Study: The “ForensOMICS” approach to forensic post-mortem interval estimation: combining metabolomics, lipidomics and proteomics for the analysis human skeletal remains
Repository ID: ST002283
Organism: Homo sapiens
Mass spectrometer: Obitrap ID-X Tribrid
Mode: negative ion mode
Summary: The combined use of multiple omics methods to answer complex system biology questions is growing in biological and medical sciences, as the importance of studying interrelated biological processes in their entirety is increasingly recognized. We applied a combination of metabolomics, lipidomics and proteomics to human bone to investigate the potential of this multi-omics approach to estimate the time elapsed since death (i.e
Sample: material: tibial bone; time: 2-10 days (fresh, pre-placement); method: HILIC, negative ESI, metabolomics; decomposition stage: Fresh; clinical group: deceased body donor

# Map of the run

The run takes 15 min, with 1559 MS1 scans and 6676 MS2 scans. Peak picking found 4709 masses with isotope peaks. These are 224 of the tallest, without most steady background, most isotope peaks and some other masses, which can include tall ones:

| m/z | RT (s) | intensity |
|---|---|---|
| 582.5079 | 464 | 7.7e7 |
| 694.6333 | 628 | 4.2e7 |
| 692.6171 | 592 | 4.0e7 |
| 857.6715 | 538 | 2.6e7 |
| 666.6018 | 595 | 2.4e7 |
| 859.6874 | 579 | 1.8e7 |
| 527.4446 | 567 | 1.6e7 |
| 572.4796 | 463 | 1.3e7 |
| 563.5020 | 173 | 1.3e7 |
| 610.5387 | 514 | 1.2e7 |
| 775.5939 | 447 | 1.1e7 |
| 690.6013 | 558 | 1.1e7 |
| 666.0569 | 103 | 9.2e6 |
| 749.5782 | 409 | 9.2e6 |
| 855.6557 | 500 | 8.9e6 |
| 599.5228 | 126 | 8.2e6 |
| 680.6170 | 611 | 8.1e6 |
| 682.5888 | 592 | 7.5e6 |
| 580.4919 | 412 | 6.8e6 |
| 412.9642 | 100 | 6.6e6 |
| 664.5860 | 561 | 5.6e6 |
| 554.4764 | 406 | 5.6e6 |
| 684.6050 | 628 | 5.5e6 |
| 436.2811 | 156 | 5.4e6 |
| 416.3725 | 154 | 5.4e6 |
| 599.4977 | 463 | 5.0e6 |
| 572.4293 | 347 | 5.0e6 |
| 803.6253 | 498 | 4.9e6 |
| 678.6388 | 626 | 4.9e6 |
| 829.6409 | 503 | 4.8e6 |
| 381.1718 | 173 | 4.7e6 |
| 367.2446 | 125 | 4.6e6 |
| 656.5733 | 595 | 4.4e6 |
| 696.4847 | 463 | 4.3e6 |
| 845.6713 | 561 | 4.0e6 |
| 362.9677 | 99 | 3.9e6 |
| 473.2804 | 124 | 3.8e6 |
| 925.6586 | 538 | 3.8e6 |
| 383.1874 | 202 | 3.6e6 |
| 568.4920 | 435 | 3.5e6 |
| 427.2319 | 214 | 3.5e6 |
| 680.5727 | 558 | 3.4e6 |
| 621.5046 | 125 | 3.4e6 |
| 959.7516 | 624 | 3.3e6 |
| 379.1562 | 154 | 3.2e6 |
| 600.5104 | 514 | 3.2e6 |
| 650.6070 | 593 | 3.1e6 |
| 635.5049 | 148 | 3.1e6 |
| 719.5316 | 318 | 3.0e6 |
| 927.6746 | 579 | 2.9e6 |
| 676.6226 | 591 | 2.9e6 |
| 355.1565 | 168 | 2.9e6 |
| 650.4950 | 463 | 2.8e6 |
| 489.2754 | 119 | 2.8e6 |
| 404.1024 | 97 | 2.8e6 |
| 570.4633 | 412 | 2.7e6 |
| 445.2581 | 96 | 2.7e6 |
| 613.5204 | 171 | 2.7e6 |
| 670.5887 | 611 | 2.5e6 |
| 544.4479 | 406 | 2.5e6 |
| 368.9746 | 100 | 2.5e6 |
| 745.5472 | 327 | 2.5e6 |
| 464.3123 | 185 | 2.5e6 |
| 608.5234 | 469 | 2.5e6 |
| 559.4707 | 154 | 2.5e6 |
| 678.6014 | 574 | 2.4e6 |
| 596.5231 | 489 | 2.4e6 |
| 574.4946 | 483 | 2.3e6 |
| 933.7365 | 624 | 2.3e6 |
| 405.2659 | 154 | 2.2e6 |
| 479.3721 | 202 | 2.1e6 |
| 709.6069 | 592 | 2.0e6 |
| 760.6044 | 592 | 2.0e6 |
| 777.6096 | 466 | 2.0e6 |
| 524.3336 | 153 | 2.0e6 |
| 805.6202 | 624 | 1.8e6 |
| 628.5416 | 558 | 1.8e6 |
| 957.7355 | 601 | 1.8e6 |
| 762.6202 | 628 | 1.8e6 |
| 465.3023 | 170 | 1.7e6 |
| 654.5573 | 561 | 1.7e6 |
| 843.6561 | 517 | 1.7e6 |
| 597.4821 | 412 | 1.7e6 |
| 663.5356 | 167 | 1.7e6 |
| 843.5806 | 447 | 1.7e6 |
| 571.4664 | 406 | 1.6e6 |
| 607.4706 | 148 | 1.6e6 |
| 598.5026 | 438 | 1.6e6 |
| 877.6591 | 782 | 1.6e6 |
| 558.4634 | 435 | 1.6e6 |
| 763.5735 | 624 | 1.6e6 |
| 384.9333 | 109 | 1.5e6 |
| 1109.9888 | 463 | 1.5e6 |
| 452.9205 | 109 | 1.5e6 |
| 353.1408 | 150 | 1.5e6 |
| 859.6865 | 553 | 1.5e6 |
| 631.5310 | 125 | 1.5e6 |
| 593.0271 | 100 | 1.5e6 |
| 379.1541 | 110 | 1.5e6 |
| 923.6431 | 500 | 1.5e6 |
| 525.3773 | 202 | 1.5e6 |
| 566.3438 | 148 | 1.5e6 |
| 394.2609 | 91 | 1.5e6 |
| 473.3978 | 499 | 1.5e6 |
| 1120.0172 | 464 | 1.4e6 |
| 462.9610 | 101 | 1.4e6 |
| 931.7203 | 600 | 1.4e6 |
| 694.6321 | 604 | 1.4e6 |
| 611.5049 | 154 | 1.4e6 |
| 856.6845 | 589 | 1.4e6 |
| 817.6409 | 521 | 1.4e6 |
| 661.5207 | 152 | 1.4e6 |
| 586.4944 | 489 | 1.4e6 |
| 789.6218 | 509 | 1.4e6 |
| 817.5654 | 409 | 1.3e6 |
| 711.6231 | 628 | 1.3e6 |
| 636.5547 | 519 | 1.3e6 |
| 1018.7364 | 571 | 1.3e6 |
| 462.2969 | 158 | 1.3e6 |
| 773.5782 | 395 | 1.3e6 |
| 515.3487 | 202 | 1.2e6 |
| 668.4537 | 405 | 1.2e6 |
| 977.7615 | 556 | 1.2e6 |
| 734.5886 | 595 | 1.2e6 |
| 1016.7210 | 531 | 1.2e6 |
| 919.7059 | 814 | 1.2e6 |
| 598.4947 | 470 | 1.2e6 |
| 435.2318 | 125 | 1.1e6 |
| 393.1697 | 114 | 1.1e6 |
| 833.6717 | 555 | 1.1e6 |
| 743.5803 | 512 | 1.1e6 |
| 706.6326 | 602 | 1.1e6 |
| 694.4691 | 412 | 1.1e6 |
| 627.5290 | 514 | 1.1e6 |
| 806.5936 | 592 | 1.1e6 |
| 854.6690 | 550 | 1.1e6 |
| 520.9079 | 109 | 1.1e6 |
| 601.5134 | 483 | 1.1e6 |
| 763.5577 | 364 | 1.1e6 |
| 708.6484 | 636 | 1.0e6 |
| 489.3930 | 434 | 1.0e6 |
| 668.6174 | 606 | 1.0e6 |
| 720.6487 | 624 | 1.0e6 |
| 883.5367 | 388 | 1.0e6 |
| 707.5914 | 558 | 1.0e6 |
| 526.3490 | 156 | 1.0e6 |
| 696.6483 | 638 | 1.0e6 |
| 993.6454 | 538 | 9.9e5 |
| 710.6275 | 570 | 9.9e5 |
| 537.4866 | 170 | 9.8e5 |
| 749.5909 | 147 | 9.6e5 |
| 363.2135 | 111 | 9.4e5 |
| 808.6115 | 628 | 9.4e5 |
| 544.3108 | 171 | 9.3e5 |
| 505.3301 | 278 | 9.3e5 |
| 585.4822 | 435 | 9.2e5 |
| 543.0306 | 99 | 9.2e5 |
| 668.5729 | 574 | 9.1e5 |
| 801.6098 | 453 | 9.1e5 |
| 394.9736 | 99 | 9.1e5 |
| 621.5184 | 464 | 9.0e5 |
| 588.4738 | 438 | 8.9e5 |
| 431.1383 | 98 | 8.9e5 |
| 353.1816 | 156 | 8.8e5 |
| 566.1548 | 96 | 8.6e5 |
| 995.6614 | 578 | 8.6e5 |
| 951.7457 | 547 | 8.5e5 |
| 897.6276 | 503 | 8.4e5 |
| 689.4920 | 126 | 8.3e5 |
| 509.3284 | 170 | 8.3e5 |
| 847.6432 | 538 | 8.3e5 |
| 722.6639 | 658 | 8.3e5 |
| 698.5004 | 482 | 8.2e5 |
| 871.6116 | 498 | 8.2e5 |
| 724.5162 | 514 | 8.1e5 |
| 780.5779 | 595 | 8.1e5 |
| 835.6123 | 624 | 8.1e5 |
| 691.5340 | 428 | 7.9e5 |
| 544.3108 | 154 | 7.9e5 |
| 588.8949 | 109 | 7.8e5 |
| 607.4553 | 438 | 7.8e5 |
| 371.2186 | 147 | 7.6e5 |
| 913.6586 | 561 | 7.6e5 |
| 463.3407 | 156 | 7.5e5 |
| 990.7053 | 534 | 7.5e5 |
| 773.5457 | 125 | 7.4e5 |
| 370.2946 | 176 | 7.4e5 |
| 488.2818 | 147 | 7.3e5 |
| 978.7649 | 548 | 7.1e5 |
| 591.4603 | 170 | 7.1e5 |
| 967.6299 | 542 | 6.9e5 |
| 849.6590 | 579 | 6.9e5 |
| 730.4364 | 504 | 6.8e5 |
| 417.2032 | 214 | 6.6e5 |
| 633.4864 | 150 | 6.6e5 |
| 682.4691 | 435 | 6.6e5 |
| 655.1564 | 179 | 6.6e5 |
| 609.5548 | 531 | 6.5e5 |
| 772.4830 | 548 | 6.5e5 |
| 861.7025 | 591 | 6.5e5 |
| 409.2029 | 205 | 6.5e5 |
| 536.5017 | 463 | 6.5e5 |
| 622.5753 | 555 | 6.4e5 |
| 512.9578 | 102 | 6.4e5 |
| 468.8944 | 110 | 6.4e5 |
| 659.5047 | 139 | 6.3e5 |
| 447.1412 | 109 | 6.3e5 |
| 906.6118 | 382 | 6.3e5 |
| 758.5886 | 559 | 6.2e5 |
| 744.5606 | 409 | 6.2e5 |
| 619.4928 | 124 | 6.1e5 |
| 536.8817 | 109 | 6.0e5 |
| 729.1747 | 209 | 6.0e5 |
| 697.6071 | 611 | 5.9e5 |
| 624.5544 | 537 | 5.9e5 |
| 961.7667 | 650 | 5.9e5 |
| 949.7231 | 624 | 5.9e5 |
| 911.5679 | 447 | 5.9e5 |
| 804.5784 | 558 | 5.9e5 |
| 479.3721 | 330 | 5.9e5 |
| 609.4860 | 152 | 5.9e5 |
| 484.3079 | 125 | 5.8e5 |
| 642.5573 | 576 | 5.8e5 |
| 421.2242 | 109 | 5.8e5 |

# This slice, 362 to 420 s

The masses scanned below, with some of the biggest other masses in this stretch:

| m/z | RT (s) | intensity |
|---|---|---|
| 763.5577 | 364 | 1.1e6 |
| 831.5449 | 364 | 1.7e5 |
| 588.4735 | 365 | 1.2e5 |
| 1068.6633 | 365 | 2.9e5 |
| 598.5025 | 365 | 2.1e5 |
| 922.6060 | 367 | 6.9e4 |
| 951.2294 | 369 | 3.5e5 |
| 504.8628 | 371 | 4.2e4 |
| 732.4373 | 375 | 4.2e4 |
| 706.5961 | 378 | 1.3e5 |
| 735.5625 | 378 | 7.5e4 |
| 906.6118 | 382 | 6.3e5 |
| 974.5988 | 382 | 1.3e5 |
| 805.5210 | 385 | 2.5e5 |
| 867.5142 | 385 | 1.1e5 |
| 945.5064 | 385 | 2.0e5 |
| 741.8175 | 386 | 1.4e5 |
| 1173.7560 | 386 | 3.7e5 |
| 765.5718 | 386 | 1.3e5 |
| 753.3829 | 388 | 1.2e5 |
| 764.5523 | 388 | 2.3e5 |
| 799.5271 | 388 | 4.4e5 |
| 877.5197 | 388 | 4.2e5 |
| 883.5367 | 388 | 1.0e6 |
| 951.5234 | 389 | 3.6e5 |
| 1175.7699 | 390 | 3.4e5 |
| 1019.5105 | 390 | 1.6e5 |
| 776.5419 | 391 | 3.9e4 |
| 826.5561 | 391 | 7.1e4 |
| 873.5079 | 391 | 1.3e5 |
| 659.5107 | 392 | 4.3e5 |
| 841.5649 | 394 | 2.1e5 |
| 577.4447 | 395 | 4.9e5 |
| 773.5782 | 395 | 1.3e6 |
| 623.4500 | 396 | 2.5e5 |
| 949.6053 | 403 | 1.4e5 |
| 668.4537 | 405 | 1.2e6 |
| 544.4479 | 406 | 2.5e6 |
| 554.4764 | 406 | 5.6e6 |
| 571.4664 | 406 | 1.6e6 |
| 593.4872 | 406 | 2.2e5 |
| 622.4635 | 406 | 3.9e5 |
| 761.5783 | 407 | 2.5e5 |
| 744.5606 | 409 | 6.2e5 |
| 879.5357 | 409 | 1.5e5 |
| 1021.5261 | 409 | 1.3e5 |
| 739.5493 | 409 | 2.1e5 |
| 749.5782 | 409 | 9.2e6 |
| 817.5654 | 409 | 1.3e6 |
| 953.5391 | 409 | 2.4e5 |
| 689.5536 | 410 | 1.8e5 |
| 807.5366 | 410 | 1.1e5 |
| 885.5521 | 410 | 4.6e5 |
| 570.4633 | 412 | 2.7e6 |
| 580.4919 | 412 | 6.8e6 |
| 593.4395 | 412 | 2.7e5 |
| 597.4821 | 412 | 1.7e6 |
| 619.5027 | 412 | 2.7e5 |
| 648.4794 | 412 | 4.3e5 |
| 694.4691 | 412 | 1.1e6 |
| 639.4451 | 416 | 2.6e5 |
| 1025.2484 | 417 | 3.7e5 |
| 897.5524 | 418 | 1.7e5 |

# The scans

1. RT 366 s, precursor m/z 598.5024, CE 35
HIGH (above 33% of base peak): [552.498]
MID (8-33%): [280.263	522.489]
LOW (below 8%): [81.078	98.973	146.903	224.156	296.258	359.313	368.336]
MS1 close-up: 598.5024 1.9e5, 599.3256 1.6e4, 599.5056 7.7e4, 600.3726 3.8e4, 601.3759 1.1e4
Ion formula C35H68NO6-; adduct and structure open.
Assigned peaks:
280.263 C18H34NO-
296.258 C18H34NO2-
359.313 C21H43O4-
522.489 C33H64NO3-
552.498 C34H66NO4-

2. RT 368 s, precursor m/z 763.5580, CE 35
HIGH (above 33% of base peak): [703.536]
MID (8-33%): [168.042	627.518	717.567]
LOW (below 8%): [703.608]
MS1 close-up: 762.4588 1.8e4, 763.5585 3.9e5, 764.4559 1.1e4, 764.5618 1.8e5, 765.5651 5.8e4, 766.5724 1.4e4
Likely the lipid SM 34:1;O3 (C39H79N2O7P, [M+HCOO]-). This scan alone may not settle the call.
Assigned peaks:
168.042 C4H11NO4P-
703.536 C38H76N2O7P-

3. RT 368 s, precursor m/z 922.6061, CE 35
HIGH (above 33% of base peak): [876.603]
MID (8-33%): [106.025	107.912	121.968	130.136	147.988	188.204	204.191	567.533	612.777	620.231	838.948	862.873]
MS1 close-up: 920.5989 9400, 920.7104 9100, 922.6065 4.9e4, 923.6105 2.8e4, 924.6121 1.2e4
Neutral losses: CH2O2 to 876.603.

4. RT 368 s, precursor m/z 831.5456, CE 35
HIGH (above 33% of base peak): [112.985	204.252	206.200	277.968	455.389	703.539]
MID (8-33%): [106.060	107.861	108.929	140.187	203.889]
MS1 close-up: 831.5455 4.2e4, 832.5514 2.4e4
Appears at about the same time as scan 2, and the two masses fit one molecule, C39H79N2O7P, as [M+HCOO]- there and [M+HCOO+HCOONa]- here. That would make the ion C41H81N2NaO11P-.
Assigned peaks:
112.985 C2H2NaO4-

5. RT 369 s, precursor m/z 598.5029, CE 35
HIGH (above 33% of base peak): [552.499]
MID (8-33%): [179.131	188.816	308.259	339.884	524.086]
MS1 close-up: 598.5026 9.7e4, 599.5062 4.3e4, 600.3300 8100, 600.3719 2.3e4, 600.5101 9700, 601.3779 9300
Tentative composition C35H68NO6-.
Assigned peaks:
308.259 C19H34NO2-
552.499 C34H66NO4-

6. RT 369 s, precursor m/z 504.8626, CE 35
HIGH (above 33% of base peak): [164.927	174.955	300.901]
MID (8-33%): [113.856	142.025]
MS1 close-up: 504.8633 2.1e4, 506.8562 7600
Likely inorganic or metal-containing ion.

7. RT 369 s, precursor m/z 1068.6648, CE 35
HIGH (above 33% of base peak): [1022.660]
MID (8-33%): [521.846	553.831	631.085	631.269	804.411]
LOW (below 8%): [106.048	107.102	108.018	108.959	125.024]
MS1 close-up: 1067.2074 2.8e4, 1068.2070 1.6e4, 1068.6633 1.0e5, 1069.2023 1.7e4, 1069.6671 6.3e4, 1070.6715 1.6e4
Tentative composition C53H98NO20-. This scan alone may not settle the call.
Assigned peaks:
125.024 C6H5O3-
631.269 C22H47O20-
1022.660 C52H96NO18-

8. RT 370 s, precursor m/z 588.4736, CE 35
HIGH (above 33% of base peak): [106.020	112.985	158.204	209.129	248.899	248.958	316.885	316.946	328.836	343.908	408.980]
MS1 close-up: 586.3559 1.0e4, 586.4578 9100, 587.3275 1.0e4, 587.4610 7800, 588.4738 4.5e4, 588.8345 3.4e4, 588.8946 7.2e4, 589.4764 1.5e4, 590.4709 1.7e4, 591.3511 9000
Tentative composition C35H62N3O4-. This ion alone may not settle the call. Some main peaks are unassigned, so the spectrum may be mixed. The spectrum may be mixed.

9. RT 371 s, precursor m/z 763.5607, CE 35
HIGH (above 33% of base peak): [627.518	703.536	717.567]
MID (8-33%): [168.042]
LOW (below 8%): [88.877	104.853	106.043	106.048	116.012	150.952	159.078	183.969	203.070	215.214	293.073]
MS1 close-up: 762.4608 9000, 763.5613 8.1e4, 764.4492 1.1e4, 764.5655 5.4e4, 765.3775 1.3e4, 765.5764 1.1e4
Likely the lipid SM 34:1;O3 (C39H79N2O7P, [M+HCOO]-). This scan alone may not settle the call.
Assigned peaks:
159.078 C6H11N2O3-
168.042 C4H11NO4P-
703.536 C38H76N2O7P-

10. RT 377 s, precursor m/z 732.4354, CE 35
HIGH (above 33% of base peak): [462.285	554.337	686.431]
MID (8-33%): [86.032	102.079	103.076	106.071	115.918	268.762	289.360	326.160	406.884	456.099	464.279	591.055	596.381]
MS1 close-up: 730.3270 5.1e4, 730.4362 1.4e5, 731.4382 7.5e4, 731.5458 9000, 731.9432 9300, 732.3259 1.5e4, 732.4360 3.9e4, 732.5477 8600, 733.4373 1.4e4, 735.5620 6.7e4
Neutral losses: CH2O2 to 686.431. Candidate ion formulas, none certain: C40H62NO11- 0.37.

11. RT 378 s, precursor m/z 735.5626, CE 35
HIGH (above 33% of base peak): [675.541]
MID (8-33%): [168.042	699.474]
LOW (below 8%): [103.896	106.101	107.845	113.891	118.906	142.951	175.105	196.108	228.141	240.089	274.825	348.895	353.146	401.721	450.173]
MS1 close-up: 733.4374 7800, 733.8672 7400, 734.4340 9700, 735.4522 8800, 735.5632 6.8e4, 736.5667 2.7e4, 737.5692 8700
Lipid: SM 33:0;O2 (C38H79N2O6P, [M+HCOO]-).
Assigned peaks:
168.042 C4H11NO4P-
196.108 C7H19NO3P-
675.541 C37H76N2O6P-

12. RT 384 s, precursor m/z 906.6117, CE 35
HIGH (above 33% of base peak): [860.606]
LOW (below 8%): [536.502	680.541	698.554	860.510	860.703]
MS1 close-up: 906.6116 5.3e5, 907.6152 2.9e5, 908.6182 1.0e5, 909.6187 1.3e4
Ion formula C47H88NO15-; adduct and structure open. Likely class: Sphingolipids.
Assigned peaks:
536.502 C34H66NO3-
698.554 C40H76NO8-
860.606 C46H86NO13-

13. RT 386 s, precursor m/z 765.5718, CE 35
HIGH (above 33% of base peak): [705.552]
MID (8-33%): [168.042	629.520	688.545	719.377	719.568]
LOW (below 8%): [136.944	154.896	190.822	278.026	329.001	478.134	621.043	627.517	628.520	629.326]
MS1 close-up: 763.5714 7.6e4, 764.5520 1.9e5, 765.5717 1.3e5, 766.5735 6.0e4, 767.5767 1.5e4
Neutral losses: CH2O2 to 719.568, C2H4O2 to 705.552.

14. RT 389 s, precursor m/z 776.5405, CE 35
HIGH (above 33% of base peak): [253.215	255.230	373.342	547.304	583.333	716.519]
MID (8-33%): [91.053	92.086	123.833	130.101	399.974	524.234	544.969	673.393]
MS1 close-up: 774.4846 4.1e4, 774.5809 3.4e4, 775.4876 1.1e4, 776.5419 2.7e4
phosphatidylcholine; PC 16:0_16:1; C40H78NO8P; [M+HCOO]-.
Assigned peaks:
253.215 C16H29O2-
255.230 C16H31O2-
547.304 C27H48O9P-
716.519 C39H75NO8P-

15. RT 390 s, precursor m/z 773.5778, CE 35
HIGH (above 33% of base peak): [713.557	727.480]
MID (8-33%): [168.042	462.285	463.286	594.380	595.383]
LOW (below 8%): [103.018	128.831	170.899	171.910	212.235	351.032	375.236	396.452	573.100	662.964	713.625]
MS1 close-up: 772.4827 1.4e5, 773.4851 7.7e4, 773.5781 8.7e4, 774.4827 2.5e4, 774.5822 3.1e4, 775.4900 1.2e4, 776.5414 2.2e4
Fragments are those of a sphingomyelin. Mass fits SM 36:2;O2, C41H81N2O6P, as [M+HCOO]-.
Assigned peaks:
168.042 C4H11NO4P-
396.452 C27H58N-
713.557 C40H78N2O6P-

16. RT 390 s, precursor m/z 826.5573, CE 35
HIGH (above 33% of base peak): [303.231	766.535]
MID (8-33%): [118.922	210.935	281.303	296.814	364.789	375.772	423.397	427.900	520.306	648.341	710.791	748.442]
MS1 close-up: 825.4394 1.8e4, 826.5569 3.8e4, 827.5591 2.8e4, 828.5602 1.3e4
Likely the lipid PE 38:4 (C43H78NO8P, [M+CH3COO]-).
Assigned peaks:
303.231 C20H31O2-
423.397 C31H51-
766.535 C43H77NO8P-

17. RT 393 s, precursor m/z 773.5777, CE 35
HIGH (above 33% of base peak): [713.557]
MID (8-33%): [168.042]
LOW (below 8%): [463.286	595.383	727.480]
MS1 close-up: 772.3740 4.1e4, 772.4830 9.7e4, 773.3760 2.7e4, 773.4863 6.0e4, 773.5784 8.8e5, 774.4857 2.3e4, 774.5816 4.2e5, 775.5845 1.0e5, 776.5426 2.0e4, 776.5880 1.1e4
Level 3: SM 36:2;O2 | C41H81N2O6P | [M+HCOO]-.
Assigned peaks:
168.042 C4H11NO4P-
713.557 C40H78N2O6P-

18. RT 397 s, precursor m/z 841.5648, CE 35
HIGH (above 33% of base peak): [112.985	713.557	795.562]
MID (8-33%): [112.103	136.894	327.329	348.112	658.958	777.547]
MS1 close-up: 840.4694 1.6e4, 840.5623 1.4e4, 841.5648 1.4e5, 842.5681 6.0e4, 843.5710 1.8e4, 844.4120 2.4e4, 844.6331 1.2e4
Comes out with scan 15, and together they fit one molecule, C41H81N2O6P, as [M+HCOO]- there and [M+HCOO+HCOONa]- here. The ion is then C43H83N2NaO10P-.
Assigned peaks:
112.985 C2H2NaO4-
327.329 C21H43O2-
795.562 C42H81N2NaO8P-

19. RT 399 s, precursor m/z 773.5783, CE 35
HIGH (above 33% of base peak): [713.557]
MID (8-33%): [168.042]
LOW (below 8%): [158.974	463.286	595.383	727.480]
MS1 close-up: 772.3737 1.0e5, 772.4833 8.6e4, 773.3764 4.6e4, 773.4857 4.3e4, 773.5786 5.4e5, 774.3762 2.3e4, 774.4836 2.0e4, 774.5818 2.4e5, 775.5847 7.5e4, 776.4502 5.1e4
Level 3: SM 36:2;O2 | C41H81N2O6P | [M+HCOO]-.
Assigned peaks:
168.042 C4H11NO4P-
713.557 C40H78N2O6P-

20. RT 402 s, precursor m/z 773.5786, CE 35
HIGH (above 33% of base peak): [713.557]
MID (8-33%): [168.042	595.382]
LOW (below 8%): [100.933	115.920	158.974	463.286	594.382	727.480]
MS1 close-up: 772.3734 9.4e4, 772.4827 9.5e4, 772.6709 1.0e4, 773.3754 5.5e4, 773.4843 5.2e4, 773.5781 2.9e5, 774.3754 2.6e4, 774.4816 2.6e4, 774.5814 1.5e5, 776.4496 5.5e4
sphingomyelin; SM 36:2;O2; C41H81N2O6P; [M+HCOO]-.
Assigned peaks:
168.042 C4H11NO4P-
713.557 C40H78N2O6P-

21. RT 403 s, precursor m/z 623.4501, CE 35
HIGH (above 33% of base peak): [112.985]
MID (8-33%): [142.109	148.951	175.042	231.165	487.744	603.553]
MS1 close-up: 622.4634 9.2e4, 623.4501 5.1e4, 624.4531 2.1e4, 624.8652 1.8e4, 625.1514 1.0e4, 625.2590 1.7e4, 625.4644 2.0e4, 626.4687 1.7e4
Ion formula C34H62F3O6-; adduct and structure open. This ion alone may not settle the call.
Assigned peaks:
112.985 C2F3O2-

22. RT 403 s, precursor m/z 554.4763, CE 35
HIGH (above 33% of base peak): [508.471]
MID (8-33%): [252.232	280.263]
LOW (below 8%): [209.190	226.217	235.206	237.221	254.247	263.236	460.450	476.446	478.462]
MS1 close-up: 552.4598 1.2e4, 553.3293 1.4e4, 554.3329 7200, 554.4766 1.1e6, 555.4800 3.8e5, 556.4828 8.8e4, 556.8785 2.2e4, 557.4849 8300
Ion formula C33H64NO5-; adduct and structure open. Likely class: Sphingolipids.
Assigned peaks:
209.190 C14H25O-
237.221 C16H29O-
252.232 C16H30NO-
280.263 C18H34NO-
460.450 C31H58NO-
478.462 C31H60NO2-
508.471 C32H62NO3-

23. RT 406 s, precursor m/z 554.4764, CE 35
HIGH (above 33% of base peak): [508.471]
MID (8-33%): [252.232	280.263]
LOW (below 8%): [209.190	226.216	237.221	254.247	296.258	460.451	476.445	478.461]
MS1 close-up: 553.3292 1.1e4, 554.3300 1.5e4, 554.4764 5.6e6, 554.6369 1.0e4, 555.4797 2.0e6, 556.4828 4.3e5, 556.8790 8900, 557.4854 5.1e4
Ion formula C33H64NO5-; adduct and structure open. Likely class: Sphingolipids.
Assigned peaks:
209.190 C14H25O-
237.221 C16H29O-
252.232 C16H30NO-
280.263 C18H34NO-
478.461 C31H60NO2-
508.471 C32H62NO3-

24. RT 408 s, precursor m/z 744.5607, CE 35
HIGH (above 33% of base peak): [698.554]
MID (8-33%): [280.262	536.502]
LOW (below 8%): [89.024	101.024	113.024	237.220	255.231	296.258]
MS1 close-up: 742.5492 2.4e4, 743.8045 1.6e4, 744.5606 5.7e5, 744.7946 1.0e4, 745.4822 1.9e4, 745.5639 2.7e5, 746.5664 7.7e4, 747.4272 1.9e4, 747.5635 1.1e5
Ion formula C41H78NO10-; adduct and structure open. Likely class: Sphingolipids.
Assigned peaks:
237.220 C16H29O-
280.262 C18H34NO-
536.502 C34H66NO3-
698.554 C40H76NO8-

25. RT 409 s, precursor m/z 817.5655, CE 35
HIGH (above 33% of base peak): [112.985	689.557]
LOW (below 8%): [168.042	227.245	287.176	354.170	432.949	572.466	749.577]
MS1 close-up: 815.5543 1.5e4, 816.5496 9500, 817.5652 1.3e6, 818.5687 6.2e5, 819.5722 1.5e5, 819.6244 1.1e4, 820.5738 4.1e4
Ion formula C41H83N2NaO10P-; adduct and structure open. This ion alone may not settle the call.
Assigned peaks:
112.985 C2H2NaO4-

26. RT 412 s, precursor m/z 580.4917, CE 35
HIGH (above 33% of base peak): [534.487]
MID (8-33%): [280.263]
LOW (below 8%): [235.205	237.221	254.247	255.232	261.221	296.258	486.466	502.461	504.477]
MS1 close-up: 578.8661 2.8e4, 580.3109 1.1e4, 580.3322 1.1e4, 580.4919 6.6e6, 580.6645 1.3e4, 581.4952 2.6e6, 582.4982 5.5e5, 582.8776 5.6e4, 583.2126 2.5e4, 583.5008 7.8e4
Ion formula C35H66NO5-; adduct and structure open. Likely class: Fatty Acyls.
Assigned peaks:
235.205 C16H27O-
237.221 C16H29O-
254.247 C16H32NO-
280.263 C18H34NO-
504.477 C33H62NO2-
534.487 C34H64NO3-

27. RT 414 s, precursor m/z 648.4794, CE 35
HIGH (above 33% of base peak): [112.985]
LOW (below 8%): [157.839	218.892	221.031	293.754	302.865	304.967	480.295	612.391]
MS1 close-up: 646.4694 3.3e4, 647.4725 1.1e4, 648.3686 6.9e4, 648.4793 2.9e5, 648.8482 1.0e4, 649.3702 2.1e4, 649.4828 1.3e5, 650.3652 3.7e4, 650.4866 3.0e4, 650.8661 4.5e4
Comes out with scan 26, and the two masses fit one molecule, C34H65NO3, as [M+HCOO]- there and [M+HCOO+HCOONa]- here. That would make the ion C36H67NNaO7-.
Assigned peaks:
112.985 C2H2NaO4-
480.295 C24H43NNaO7-

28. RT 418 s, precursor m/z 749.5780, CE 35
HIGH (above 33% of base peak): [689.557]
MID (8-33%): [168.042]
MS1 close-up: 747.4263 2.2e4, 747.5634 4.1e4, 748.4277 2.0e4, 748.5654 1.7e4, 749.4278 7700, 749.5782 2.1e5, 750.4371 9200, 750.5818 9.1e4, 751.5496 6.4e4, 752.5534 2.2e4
Fragments are those of a sphingomyelin. Mass fits SM 34:0;O2, C39H81N2O6P, as [M+HCOO]-.
Assigned peaks:
168.042 C4H11NO4P-
689.557 C38H78N2O6P-

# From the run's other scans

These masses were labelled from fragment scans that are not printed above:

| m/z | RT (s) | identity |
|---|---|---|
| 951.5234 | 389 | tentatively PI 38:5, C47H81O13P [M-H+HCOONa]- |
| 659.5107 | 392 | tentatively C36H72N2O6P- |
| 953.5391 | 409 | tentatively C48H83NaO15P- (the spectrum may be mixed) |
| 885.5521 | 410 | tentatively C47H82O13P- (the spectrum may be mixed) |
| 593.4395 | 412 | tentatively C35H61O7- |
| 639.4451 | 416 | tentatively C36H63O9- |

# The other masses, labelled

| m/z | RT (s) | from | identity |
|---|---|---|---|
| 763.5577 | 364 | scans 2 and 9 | likely SM 34:1;O3, C39H79N2O7P [M+HCOO]- |
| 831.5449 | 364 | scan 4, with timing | probably [M+HCOO+HCOONa]- of the molecule that gives 763.5577 (likely SM 34:1;O3) |
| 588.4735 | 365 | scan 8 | tentatively C35H62N3O4- (the spectrum may be mixed) |
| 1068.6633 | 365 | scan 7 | tentatively C53H98NO20- |
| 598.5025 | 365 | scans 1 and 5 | C35H68NO6- |
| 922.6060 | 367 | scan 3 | unknown |
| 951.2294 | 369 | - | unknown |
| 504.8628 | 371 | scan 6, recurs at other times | probably an inorganic or metal-containing ion (perhaps background, or a peak's tail) |
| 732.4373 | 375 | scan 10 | unknown |
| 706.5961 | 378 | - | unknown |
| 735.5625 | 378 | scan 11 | SM 33:0;O2, C38H79N2O6P [M+HCOO]- |
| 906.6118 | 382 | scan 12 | C47H88NO15- |
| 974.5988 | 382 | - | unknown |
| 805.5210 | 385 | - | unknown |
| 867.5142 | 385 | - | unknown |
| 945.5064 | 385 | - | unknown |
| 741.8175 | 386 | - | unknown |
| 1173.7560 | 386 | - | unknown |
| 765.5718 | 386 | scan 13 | unknown |
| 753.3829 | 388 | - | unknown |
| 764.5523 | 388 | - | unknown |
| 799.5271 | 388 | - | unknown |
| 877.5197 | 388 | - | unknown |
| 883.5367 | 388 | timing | probably [M-H]- of the molecule that gives 951.5234 (tentatively PI 38:5) |
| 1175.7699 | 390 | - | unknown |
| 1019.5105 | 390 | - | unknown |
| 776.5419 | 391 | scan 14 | PC 16:0_16:1, C40H78NO8P [M+HCOO]- |
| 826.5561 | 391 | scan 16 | likely PE 38:4, C43H78NO8P [M+CH3COO]- |
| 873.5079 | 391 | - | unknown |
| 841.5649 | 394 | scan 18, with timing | probably [M+HCOO+HCOONa]- of the molecule that gives 773.5782 (SM 36:2;O2) |
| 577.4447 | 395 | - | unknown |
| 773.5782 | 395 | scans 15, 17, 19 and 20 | SM 36:2;O2, C41H81N2O6P [M+HCOO]- |
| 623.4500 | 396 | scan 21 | probably C34H62F3O6- |
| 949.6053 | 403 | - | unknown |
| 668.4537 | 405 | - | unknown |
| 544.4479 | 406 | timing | probably [M+Cl]- of the molecule that gives 554.4764 (C32H63NO3) |
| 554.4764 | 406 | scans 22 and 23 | C33H64NO5-, which with 544.4479, 571.4664 and 622.4635 fits [M+HCOO]- of C32H63NO3 |
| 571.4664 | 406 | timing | probably [M+NO3]- of the molecule that gives 554.4764 (C32H63NO3) |
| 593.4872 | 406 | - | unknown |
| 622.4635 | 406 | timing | probably [M+HCOO+HCOONa]- of the molecule that gives 554.4764 (C32H63NO3) |
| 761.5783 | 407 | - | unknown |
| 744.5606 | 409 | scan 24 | C41H78NO10- |
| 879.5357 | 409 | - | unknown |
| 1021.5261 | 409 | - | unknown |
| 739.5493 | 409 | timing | probably [M+Cl]- of the molecule that gives 749.5782 (SM 34:0;O2) |
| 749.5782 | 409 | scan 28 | SM 34:0;O2, C39H81N2O6P [M+HCOO]- |
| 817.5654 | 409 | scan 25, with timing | probably [M+HCOO+HCOONa]- of the molecule that gives 749.5782 (SM 34:0;O2) |
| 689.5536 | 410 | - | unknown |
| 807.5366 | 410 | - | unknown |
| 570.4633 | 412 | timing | probably [M+Cl]- of the molecule that gives 580.4919 (C34H65NO3) |
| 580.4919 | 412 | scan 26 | C35H66NO5-, which with 570.4633, 597.4821 and 648.4794 fits [M+HCOO]- of C34H65NO3 |
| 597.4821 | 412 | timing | probably [M+NO3]- of the molecule that gives 580.4919 (C34H65NO3) |
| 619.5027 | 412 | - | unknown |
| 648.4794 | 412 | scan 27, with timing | probably [M+HCOO+HCOONa]- of the molecule that gives 580.4919 (C34H65NO3) |
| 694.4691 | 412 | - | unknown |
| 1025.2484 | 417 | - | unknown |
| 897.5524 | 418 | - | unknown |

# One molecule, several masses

- At 364 s, 2 masses probably come from one molecule, likely SM 34:1;O3 (C39H79N2O7P): 763.5577 [M+HCOO]- and 831.5449 [M+HCOO+HCOONa]-.
- At 389 s, 2 masses probably come from one molecule, tentatively PI 38:5 (C47H81O13P): 951.5234 [M-H+HCOONa]- and 883.5367 [M-H]-.
- At 395 s, 2 masses probably come from one molecule, SM 36:2;O2 (C41H81N2O6P): 773.5782 [M+HCOO]- and 841.5649 [M+HCOO+HCOONa]-.
- At 406 s, 4 masses probably come from one molecule, C32H63NO3: 554.4764 [M+HCOO]-, 544.4479 [M+Cl]-, 571.4664 [M+NO3]- and 622.4635 [M+HCOO+HCOONa]-.
- At 409 s, 3 masses probably come from one molecule, SM 34:0;O2 (C39H81N2O6P): 749.5782 [M+HCOO]-, 739.5493 [M+Cl]- and 817.5654 [M+HCOO+HCOONa]-.
- At 412 s, 4 masses probably come from one molecule, C34H65NO3: 580.4919 [M+HCOO]-, 570.4633 [M+Cl]-, 597.4821 [M+NO3]- and 648.4794 [M+HCOO+HCOONa]-.